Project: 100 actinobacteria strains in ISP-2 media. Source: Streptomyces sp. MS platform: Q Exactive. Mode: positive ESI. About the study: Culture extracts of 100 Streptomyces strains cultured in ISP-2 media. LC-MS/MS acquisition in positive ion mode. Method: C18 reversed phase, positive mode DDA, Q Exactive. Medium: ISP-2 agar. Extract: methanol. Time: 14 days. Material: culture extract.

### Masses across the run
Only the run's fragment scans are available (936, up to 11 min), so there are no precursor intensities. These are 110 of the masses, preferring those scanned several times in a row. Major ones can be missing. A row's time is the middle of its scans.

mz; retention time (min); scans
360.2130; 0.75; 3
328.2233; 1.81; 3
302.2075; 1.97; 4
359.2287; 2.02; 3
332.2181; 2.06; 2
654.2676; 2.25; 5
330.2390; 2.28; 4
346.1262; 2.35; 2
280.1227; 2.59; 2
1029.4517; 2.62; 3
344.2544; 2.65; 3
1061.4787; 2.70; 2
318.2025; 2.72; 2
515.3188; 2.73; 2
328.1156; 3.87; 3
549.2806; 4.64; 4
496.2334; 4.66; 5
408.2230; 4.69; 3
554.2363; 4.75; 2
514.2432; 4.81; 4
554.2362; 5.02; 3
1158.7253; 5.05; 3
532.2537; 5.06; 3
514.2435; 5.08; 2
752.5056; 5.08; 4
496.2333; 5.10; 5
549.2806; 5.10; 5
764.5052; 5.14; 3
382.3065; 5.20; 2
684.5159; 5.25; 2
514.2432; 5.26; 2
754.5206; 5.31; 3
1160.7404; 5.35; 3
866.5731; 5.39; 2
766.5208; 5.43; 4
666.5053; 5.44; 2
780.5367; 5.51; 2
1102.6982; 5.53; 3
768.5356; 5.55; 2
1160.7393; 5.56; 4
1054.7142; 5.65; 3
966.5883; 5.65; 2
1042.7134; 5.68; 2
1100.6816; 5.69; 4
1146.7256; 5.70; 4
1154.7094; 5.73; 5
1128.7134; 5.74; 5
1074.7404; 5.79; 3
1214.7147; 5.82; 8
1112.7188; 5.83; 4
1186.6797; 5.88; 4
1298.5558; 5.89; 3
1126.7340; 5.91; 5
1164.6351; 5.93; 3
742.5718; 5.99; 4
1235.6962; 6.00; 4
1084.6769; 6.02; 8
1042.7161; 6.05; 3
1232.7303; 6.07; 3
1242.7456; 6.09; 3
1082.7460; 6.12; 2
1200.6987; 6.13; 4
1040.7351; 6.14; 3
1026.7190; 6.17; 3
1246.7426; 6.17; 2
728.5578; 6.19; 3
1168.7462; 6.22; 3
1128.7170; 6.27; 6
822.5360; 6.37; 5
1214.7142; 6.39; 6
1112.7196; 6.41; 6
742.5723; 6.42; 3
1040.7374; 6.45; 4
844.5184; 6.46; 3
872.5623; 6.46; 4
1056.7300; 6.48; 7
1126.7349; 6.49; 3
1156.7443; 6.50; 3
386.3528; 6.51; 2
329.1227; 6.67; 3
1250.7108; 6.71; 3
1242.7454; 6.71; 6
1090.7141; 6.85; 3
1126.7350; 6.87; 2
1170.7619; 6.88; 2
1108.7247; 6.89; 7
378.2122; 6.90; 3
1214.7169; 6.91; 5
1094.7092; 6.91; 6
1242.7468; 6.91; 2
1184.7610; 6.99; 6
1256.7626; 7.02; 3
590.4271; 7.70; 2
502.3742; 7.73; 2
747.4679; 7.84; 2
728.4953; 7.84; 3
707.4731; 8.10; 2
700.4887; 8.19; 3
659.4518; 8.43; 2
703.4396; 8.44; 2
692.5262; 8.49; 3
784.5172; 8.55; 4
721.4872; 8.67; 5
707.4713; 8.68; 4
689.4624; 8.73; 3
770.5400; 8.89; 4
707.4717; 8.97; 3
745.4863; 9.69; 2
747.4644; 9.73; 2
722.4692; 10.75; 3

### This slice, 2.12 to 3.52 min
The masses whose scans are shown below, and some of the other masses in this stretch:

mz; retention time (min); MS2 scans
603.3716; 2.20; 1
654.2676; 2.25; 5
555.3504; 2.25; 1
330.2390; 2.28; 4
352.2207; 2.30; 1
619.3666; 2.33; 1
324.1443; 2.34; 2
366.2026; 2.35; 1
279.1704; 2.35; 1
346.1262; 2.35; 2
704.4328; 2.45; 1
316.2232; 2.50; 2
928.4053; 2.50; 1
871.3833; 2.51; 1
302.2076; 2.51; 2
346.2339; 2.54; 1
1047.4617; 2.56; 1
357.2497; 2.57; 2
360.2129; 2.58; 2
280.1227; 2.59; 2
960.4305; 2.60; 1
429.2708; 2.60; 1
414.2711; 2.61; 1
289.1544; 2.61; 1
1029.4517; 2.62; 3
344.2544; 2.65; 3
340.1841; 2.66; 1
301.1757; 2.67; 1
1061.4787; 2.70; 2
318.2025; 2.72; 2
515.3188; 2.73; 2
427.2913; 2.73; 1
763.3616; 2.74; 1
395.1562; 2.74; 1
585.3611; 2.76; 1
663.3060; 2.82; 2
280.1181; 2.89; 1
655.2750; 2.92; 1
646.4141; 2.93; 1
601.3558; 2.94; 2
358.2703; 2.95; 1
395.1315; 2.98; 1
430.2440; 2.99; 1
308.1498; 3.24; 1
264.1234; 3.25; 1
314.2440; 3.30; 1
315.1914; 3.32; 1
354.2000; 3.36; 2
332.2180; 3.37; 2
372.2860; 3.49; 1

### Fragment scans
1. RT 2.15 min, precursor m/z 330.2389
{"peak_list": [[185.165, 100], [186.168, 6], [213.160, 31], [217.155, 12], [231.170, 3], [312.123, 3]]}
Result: Tentatively Ile-Val-Val, CCC(C)C(N)C(=O)NC(C(=O)NC(C(=O)O)C(C)C)C(C)C or a related isomer (C16H31N3O4, [M+H]+).
Chance of each structure for C16H31N3O4 [M+H]+:
- Ile-Val-Val, CCC(C)C(N)C(=O)NC(C(=O)NC(C(=O)O)C(C)C)C(C)C: 0.21
- Leu-Val-Val, CC(C)CC(N)C(=O)NC(C(=O)NC(C(=O)O)C(C)C)C(C)C: 0.19
- Val-Leu-Val, CC(C)CC(NC(=O)C(N)C(C)C)C(=O)NC(C(=O)O)C(C)C: 0.03
- other: 0.57
Assigned peaks:
- 217.155 C10H21N2O3+
- 213.160 C11H21N2O2+
- 185.165 C10H21N2O+

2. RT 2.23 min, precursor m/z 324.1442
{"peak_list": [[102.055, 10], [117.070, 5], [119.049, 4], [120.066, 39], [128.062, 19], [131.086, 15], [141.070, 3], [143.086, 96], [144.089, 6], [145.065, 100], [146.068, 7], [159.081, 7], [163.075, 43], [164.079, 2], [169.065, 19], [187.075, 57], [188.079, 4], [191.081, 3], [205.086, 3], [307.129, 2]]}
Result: C16H22NO6+; most likely C16H21NO6 as [M+H]+. No structure assigned.
Assigned peaks:
- 187.075 C12H11O2+
- 169.065 C12H9O+
- 163.075 C10H11O2+
- 159.081 C11H11O+
- 145.065 C10H9O+
- 143.086 C11H11+
- 131.086 C10H11+
- 128.062 C10H8+•
- 120.066 C4H10NO3+
- 117.070 C9H9+
- 102.055 C4H8NO2+

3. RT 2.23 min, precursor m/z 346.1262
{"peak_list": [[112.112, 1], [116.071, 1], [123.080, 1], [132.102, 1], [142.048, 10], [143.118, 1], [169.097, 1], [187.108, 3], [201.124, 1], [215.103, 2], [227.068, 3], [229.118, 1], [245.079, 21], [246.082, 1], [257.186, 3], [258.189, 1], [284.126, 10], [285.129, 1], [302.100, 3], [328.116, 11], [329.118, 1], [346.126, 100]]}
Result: Appears at about the same time as scan 2, and together they fit one molecule, C16H21NO6, as [M+H]+ there and [M+Na]+ here. So this ion is probably C16H21NNaO6+.
Assigned peaks:
- 346.126 precursor
- 328.116 C16H19NNaO5+
- 302.100 C14H17NNaO5+
- 284.126 C15H19NNaO3+
- 245.079 C12H14NaO4+
- 227.068 C12H12NaO3+
- 142.048 C4H9NNaO3+
- 132.102 C6H14NO2+
- 112.112 C7H14N+

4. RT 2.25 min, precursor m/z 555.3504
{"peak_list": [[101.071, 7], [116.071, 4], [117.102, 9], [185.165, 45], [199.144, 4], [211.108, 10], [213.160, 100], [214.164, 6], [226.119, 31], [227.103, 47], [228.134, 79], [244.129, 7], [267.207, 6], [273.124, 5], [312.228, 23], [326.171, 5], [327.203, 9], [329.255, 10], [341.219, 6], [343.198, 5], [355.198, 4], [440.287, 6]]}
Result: C26H47N6O7+; most likely C26H46N6O7 as [M+H]+. No structure assigned.
Assigned peaks:
- 440.287 C21H38N5O5+
- 343.198 C15H27N4O5+
- 341.219 C16H29N4O4+
- 329.255 C16H33N4O3+
- 327.203 C15H27N4O4+
- 326.171 C15H24N3O5+
- 312.228 C16H30N3O3+
- 273.124 C15H17N2O3+
- 267.207 C15H27N2O2+
- 244.129 C10H18N3O4+
- 228.134 C10H18N3O3+
- 226.119 C10H16N3O3+
- 213.160 C11H21N2O2+
- 211.108 C10H15N2O3+
- 199.144 C10H19N2O2+
- 185.165 C10H21N2O+
- 117.102 C5H13N2O+
- 116.071 C5H10NO2+
- 101.071 C4H9N2O+

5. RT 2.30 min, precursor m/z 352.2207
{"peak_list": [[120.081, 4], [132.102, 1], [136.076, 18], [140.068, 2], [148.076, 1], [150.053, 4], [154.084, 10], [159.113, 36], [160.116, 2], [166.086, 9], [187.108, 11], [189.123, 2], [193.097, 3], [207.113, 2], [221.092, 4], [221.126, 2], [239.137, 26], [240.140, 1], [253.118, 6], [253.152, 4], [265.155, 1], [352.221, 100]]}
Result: Appears at about the same time as scan 1, and together they fit one molecule, C16H31N3O4, as [M+H]+ there and [M+Na]+ here. So this ion is probably C16H31N3NaO4+.
Assigned peaks:
- 352.221 precursor
- 253.152 C11H22N2NaO3+
- 239.137 C10H20N2NaO3+
- 221.126 C10H18N2NaO2+
- 193.097 C10H13N2O2+
- 189.123 C8H17N2O3+
- 187.108 C8H15N2O3+
- 166.086 C9H12NO2+
- 159.113 C7H15N2O2+
- 154.084 C6H13NNaO2+
- 150.053 C6H9NNaO2+
- 140.068 C5H11NNaO2+
- 136.076 C8H10NO+
- 120.081 C8H10N+

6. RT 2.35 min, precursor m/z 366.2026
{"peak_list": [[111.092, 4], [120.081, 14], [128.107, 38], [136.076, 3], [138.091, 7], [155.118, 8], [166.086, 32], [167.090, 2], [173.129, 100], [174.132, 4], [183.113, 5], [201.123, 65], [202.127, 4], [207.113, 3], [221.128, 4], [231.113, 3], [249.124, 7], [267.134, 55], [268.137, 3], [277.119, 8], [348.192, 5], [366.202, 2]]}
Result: C18H28N3O5+; most likely C18H27N3O5 as [M+H]+. No structure assigned.
Chance of each structure for C18H27N3O5 [M+H]+:
- Val-Thr-Phe, CC(C)C(N)C(=O)NC(C(=O)NC(Cc1ccccc1)C(=O)O)C(C)O: 0.44
- other: 0.56
Assigned peaks:
- 366.202 precursor
- 348.192 C18H26N3O4+
- 277.119 C14H17N2O4+
- 267.134 C13H19N2O4+
- 249.124 C13H17N2O3+
- 201.123 C9H17N2O3+
- 183.113 C9H15N2O2+
- 173.129 C8H17N2O2+
- 166.086 C9H12NO2+
- 155.118 C8H15N2O+
- 138.091 C8H12NO+
- 128.107 C7H14NO+
- 120.081 C8H10N+

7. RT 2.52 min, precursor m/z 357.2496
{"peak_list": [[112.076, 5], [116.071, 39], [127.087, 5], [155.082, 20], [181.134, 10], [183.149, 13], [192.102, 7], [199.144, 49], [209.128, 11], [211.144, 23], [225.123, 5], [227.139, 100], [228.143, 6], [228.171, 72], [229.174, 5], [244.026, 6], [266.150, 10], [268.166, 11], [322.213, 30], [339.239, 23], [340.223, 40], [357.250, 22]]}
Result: Ion formula C17H33N4O4+; adduct and structure open.
Assigned peaks:
- 357.250 precursor
- 340.223 C17H30N3O4+
- 339.239 C17H31N4O3+
- 322.213 C17H28N3O3+
- 268.166 C13H22N3O3+
- 228.171 C11H22N3O2+
- 227.139 C11H19N2O3+
- 225.123 C11H17N2O3+
- 211.144 C11H19N2O2+
- 209.128 C11H17N2O2+
- 199.144 C10H19N2O2+
- 192.102 C11H14NO2+
- 183.149 C10H19N2O+
- 181.134 C10H17N2O+
- 155.082 C7H11N2O2+
- 127.087 C6H11N2O+
- 116.071 C5H10NO2+
- 112.076 C6H10NO+

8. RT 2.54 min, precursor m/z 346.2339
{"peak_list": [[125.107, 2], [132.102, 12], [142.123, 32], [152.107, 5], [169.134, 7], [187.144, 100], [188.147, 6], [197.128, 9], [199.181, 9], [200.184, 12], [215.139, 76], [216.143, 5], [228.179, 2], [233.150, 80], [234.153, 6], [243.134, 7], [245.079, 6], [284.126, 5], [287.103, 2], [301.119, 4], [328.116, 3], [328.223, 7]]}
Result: C16H32N3O5+; most likely C16H31N3O5 as [M+H]+. No structure assigned.
Assigned peaks:
- 328.223 C16H30N3O4+
- 243.134 C11H19N2O4+
- 233.150 C10H21N2O4+
- 215.139 C10H19N2O3+
- 199.181 C11H23N2O+
- 197.128 C10H17N2O2+
- 187.144 C9H19N2O2+
- 169.134 C9H17N2O+
- 152.107 C9H14NO+
- 142.123 C8H16NO+
- 132.102 C6H14NO2+

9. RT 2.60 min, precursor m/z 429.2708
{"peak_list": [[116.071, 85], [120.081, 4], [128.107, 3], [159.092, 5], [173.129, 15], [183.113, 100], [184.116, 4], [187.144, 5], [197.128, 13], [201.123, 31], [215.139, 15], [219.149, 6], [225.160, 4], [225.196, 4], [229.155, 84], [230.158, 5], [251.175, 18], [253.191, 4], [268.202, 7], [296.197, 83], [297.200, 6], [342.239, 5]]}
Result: C20H37N4O6+; most likely C20H36N4O6 as [M+H]+. No structure assigned.
Assigned peaks:
- 342.239 C17H32N3O4+
- 296.197 C15H26N3O3+
- 268.202 C14H26N3O2+
- 251.175 C14H23N2O2+
- 229.155 C11H21N2O3+
- 225.196 C13H25N2O+
- 219.149 C13H19N2O+
- 215.139 C10H19N2O3+
- 201.123 C9H17N2O3+
- 197.128 C10H17N2O2+
- 187.144 C9H19N2O2+
- 183.113 C9H15N2O2+
- 173.129 C8H17N2O2+
- 159.092 C10H11N2+
- 120.081 C8H10N+
- 116.071 C5H10NO2+

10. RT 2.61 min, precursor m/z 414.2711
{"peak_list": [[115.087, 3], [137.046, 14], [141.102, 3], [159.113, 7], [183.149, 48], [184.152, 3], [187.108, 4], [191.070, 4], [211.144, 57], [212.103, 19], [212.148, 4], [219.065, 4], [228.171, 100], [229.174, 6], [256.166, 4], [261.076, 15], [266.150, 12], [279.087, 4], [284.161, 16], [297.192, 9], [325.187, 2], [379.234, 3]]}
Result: C19H36N5O5+; most likely C19H35N5O5 as [M+H]+. No structure assigned.
Assigned peaks:
- 297.192 C14H25N4O3+
- 284.161 C13H22N3O4+
- 266.150 C13H20N3O3+
- 228.171 C11H22N3O2+
- 212.103 C9H14N3O3+
- 211.144 C11H19N2O2+
- 191.070 C11H11O3+
- 187.108 C8H15N2O3+
- 183.149 C10H19N2O+
- 159.113 C7H15N2O2+
- 137.046 C5H5N4O+

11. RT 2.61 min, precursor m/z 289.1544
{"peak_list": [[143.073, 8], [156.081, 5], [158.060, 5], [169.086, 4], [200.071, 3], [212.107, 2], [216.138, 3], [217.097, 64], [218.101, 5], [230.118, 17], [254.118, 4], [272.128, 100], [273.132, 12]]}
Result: C16H21N2O3+; most likely C16H20N2O3 as [M+H]+. No structure assigned. Likely class: Indoles and derivatives.
Assigned peaks:
- 272.128 C16H18NO3+
- 254.118 C16H16NO2+
- 230.118 C14H16NO2+
- 217.097 C12H13N2O2+
- 169.086 C9H13O3+
- 158.060 C10H8NO+
- 156.081 C11H10N+

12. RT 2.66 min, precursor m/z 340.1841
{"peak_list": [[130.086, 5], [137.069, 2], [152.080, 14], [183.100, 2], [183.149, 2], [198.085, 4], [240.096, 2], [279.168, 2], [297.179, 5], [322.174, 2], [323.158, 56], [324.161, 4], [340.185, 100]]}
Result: Level 3: related to the [M+Na]+ ion of 3-hydroxylauroyl citrulline, CCCCCCCCCC(O)CC(=O)NC(CCCNC(N)=O)C(=O)O, with -C4H8 (-56.0626 Da). 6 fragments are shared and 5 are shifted. Likely C14H27N3O5, observed as [M+Na]+. Likely change: C4H8 fewer (shorter chain). The formula is firmer than the structure.
Assigned peaks:
- 340.185 precursor
- 323.158 C14H24N2NaO5+
- 322.174 C14H25N3NaO4+
- 297.179 C13H26N2NaO4+
- 279.168 C13H24N2NaO3+
- 240.096 C8H15N3NaO4+
- 198.085 C6H13N3NaO3+
- 183.100 C8H16NaO3+
- 152.080 C5H11N3NaO+
- 137.069 C5H10N2NaO+

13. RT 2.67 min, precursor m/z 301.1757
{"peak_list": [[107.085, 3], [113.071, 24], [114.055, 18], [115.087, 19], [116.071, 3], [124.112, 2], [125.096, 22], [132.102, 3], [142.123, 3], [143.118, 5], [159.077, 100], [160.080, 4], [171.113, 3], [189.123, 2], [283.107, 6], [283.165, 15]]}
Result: Ion formula C14H25N2O5+; adduct and structure open. Likely class: Carboxylic acids and derivatives.
Assigned peaks:
- 283.165 C14H23N2O4+
- 159.077 C6H11N2O3+
- 143.118 C7H15N2O+
- 125.096 C8H13O+
- 115.087 C5H11N2O+
- 114.055 C5H8NO2+
- 113.071 C5H9N2O+

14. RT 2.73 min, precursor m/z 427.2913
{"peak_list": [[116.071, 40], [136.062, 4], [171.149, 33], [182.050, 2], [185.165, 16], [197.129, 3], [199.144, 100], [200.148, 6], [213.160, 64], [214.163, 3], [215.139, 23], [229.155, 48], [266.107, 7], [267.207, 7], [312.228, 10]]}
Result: C21H39N4O5+; most likely C21H38N4O5 as [M+H]+. No structure assigned.
Chance of each structure for C21H38N4O5 [M+H]+:
- CC(C)CC(NC(=O)C(NC(=O)C(N)C(C)C)C(C)C)C(=O)N1CCCC1C(=O)O (in silico): 0.09
- CCC(C)C(NC(=O)C(NC(=O)C(N)C(C)C)C(C)C)C(=O)N1CCCC1C(=O)O (in silico): 0.05
- other: 0.86
Assigned peaks:
- 312.228 C16H30N3O3+
- 267.207 C15H27N2O2+
- 229.155 C11H21N2O3+
- 215.139 C10H19N2O3+
- 213.160 C11H21N2O2+
- 199.144 C10H19N2O2+
- 185.165 C10H21N2O+
- 171.149 C9H19N2O+
- 116.071 C5H10NO2+

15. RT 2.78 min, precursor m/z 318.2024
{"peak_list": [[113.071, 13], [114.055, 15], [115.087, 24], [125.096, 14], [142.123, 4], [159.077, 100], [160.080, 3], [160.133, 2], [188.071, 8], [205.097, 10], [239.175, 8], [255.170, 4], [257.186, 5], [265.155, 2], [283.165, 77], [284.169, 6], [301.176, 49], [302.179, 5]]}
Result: Elutes with scan 12, and the two masses fit one molecule, C14H27N3O5, as [M+Na]+ there and [M+H]+ here. So this ion is probably C14H28N3O5+.
Assigned peaks:
- 301.176 C14H25N2O5+
- 283.165 C14H23N2O4+
- 265.155 C14H21N2O3+
- 257.186 C13H25N2O3+
- 255.170 C13H23N2O3+
- 239.175 C13H23N2O2+
- 160.133 C8H18NO2+
- 159.077 C6H11N2O3+
- 142.123 C8H16NO+
- 125.096 C8H13O+
- 115.087 C5H11N2O+
- 114.055 C5H8NO2+
- 113.071 C5H9N2O+

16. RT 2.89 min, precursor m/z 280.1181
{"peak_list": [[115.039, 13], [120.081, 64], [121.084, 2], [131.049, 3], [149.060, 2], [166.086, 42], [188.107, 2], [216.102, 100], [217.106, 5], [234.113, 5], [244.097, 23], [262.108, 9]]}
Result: C14H18NO5+; most likely C14H17NO5 as [M+H]+. No structure assigned.
Chance of each structure for C14H17NO5 [M+H]+:
- 5-[[(1S)-1-carboxy-2-phenylethyl]amino]-5-oxopentanoic acid, O=C(O)CCCC(=O)NC(Cc1ccccc1)C(=O)O: 0.14
- CC(CC(=O)NC(Cc1ccccc1)C(=O)O)C(=O)O (in silico): 0.04
- CC(CC(=O)O)C(=O)NC(Cc1ccccc1)C(=O)O (in silico): 0.04
- other: 0.78
Assigned peaks:
- 262.108 C14H16NO4+
- 244.097 C14H14NO3+
- 234.113 C13H16NO3+
- 216.102 C13H14NO2+
- 166.086 C9H12NO2+
- 120.081 C8H10N+
- 115.039 C5H7O3+

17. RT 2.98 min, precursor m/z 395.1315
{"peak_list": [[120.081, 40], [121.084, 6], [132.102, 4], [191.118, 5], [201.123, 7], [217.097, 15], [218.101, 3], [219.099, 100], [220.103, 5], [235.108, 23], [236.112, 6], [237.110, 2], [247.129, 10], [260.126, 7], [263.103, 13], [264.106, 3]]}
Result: Neutral losses: C6H8O6 to 219.099. Fragments with one fitting formula: 120.081 C8H10N+. Possible markers: 120.081 (phenylalanine immonium).

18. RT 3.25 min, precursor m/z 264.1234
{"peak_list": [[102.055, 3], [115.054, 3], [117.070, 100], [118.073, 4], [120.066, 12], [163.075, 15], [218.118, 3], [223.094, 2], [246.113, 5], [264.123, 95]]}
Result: Ion formula C14H18NO4+; adduct and structure open.
Assigned peaks:
- 264.123 precursor
- 246.113 C14H16NO3+
- 163.075 C10H11O2+
- 120.066 C4H10NO3+
- 117.070 C9H9+

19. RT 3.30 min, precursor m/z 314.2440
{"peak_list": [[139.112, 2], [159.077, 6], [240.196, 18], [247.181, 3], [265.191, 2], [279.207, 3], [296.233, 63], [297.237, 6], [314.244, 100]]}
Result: Tentative composition C16H32N3O3+.
Assigned peaks:
- 314.244 precursor
- 296.233 C16H30N3O2+
- 279.207 C16H27N2O2+
- 247.181 C15H23N2O+
- 240.196 C14H26NO2+
- 159.077 C6H11N2O3+

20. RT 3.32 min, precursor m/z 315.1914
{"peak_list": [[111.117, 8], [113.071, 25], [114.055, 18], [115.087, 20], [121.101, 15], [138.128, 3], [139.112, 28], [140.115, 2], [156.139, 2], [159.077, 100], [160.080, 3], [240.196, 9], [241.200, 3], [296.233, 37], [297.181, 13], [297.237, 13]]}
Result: Tentative composition C15H27N2O5+.
Assigned peaks:
- 297.181 C15H25N2O4+
- 240.196 C14H26NO2+
- 159.077 C6H11N2O3+
- 139.112 C9H15O+
- 121.101 C9H13+
- 115.087 C5H11N2O+
- 114.055 C5H8NO2+
- 113.071 C5H9N2O+
- 111.117 C8H15+

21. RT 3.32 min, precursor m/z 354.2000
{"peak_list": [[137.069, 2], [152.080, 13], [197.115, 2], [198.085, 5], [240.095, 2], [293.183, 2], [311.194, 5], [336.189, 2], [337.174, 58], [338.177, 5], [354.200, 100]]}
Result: Level 3: related to the [M+Na]+ ion of 3-hydroxylauroyl citrulline, CCCCCCCCCC(O)CC(=O)NC(CCCNC(N)=O)C(=O)O, with -C3H6 (-42.0470 Da). (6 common, 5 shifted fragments) Formula C15H29N3O5, [M+Na]+. Probably C3H6 fewer (shorter chain); the site is not known.
Assigned peaks:
- 354.200 precursor
- 337.174 C15H26N2NaO5+
- 336.189 C15H27N3NaO4+
- 311.194 C14H28N2NaO4+
- 293.183 C14H26N2NaO3+
- 240.095 C8H15N3NaO4+
- 198.085 C6H13N3NaO3+
- 197.115 C9H18NaO3+
- 152.080 C5H11N3NaO+
- 137.069 C5H10N2NaO+

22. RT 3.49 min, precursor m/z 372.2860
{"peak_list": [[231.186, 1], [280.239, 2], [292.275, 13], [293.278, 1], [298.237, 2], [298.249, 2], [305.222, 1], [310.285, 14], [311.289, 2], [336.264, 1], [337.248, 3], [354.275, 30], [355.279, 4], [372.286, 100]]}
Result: C19H38N3O4+; most likely C19H37N3O4 as [M+H]+. No structure assigned.
Assigned peaks:
- 372.286 precursor
- 354.275 C19H36N3O3+
- 337.248 C19H33N2O3+
- 310.285 C18H36N3O+
- 305.222 C18H29N2O2+
- 298.249 C16H32N3O2+
- 298.237 C17H32NO3+
- 292.275 C18H34N3+
- 280.239 C16H30N3O+

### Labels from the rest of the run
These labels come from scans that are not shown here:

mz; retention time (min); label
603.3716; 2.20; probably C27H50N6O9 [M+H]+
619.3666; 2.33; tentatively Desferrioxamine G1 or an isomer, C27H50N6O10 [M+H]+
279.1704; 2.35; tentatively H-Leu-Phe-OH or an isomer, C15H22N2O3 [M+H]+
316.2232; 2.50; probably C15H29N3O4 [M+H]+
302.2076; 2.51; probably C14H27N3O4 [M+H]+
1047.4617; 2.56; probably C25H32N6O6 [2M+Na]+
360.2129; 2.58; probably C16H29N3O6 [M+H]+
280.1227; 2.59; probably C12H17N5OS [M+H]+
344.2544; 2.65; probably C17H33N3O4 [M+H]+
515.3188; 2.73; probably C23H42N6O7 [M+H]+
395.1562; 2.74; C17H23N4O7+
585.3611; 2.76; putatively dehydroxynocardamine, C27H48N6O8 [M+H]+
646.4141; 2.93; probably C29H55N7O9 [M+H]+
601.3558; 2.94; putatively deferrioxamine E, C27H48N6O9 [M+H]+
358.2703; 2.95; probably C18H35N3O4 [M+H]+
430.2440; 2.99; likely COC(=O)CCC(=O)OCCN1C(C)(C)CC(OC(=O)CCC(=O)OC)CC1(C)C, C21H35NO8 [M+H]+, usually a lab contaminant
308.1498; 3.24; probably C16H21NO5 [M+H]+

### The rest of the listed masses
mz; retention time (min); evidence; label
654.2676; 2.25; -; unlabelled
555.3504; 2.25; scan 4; probably C26H46N6O7 [M+H]+
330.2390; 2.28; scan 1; tentatively Ile-Val-Val or an isomer, C16H31N3O4 [M+H]+
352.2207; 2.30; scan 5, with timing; probably [M+Na]+ of the molecule that gives 330.2390 (tentatively Ile-Val-Val or an isomer)
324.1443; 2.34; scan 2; probably C16H21NO6 [M+H]+
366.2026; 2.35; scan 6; probably C18H27N3O5 [M+H]+
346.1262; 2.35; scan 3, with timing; probably [M+Na]+ of the molecule that gives 324.1443 (C16H21NO6)
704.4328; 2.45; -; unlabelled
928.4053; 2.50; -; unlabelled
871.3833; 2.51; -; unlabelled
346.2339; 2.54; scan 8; probably C16H31N3O5 [M+H]+
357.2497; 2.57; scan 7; C17H33N4O4+
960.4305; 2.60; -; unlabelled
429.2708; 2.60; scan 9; probably C20H36N4O6 [M+H]+
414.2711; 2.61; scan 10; probably C19H35N5O5 [M+H]+
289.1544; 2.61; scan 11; probably C16H20N2O3 [M+H]+
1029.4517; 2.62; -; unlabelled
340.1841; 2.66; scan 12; probably C14H27N3O5 [M+Na]+
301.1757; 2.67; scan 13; C14H25N2O5+
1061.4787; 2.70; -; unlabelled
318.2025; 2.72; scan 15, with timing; probably [M+H]+ of the molecule that gives 340.1841 (C14H27N3O5)
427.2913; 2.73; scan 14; probably C21H38N4O5 [M+H]+
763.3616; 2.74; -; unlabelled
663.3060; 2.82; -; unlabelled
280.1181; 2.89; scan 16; probably C14H17NO5 [M+H]+
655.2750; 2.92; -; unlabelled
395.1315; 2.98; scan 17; unlabelled
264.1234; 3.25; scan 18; C14H18NO4+
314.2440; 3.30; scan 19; tentatively C16H32N3O3+
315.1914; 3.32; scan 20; tentatively C15H27N2O5+
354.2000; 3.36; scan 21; probably C15H29N3O5 [M+Na]+
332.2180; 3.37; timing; probably [M+H]+ of the molecule that gives 354.2000 (C15H29N3O5)
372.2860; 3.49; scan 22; probably C19H37N3O4 [M+H]+

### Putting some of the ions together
- At 2.28 min, 2 masses probably come from one molecule, tentatively Ile-Val-Val or an isomer (C16H31N3O4): 330.2390 [M+H]+ and 352.2207 [M+Na]+.
- At 2.34 min, 2 masses probably come from one molecule, C16H21NO6: 324.1443 [M+H]+ and 346.1262 [M+Na]+.
- At 2.66 min, 2 masses probably come from one molecule, C14H27N3O5: 340.1841 [M+Na]+ and 318.2025 [M+H]+.
- At 3.36 min, 2 masses probably come from one molecule, C15H29N3O5: 354.2000 [M+Na]+ and 332.2180 [M+H]+.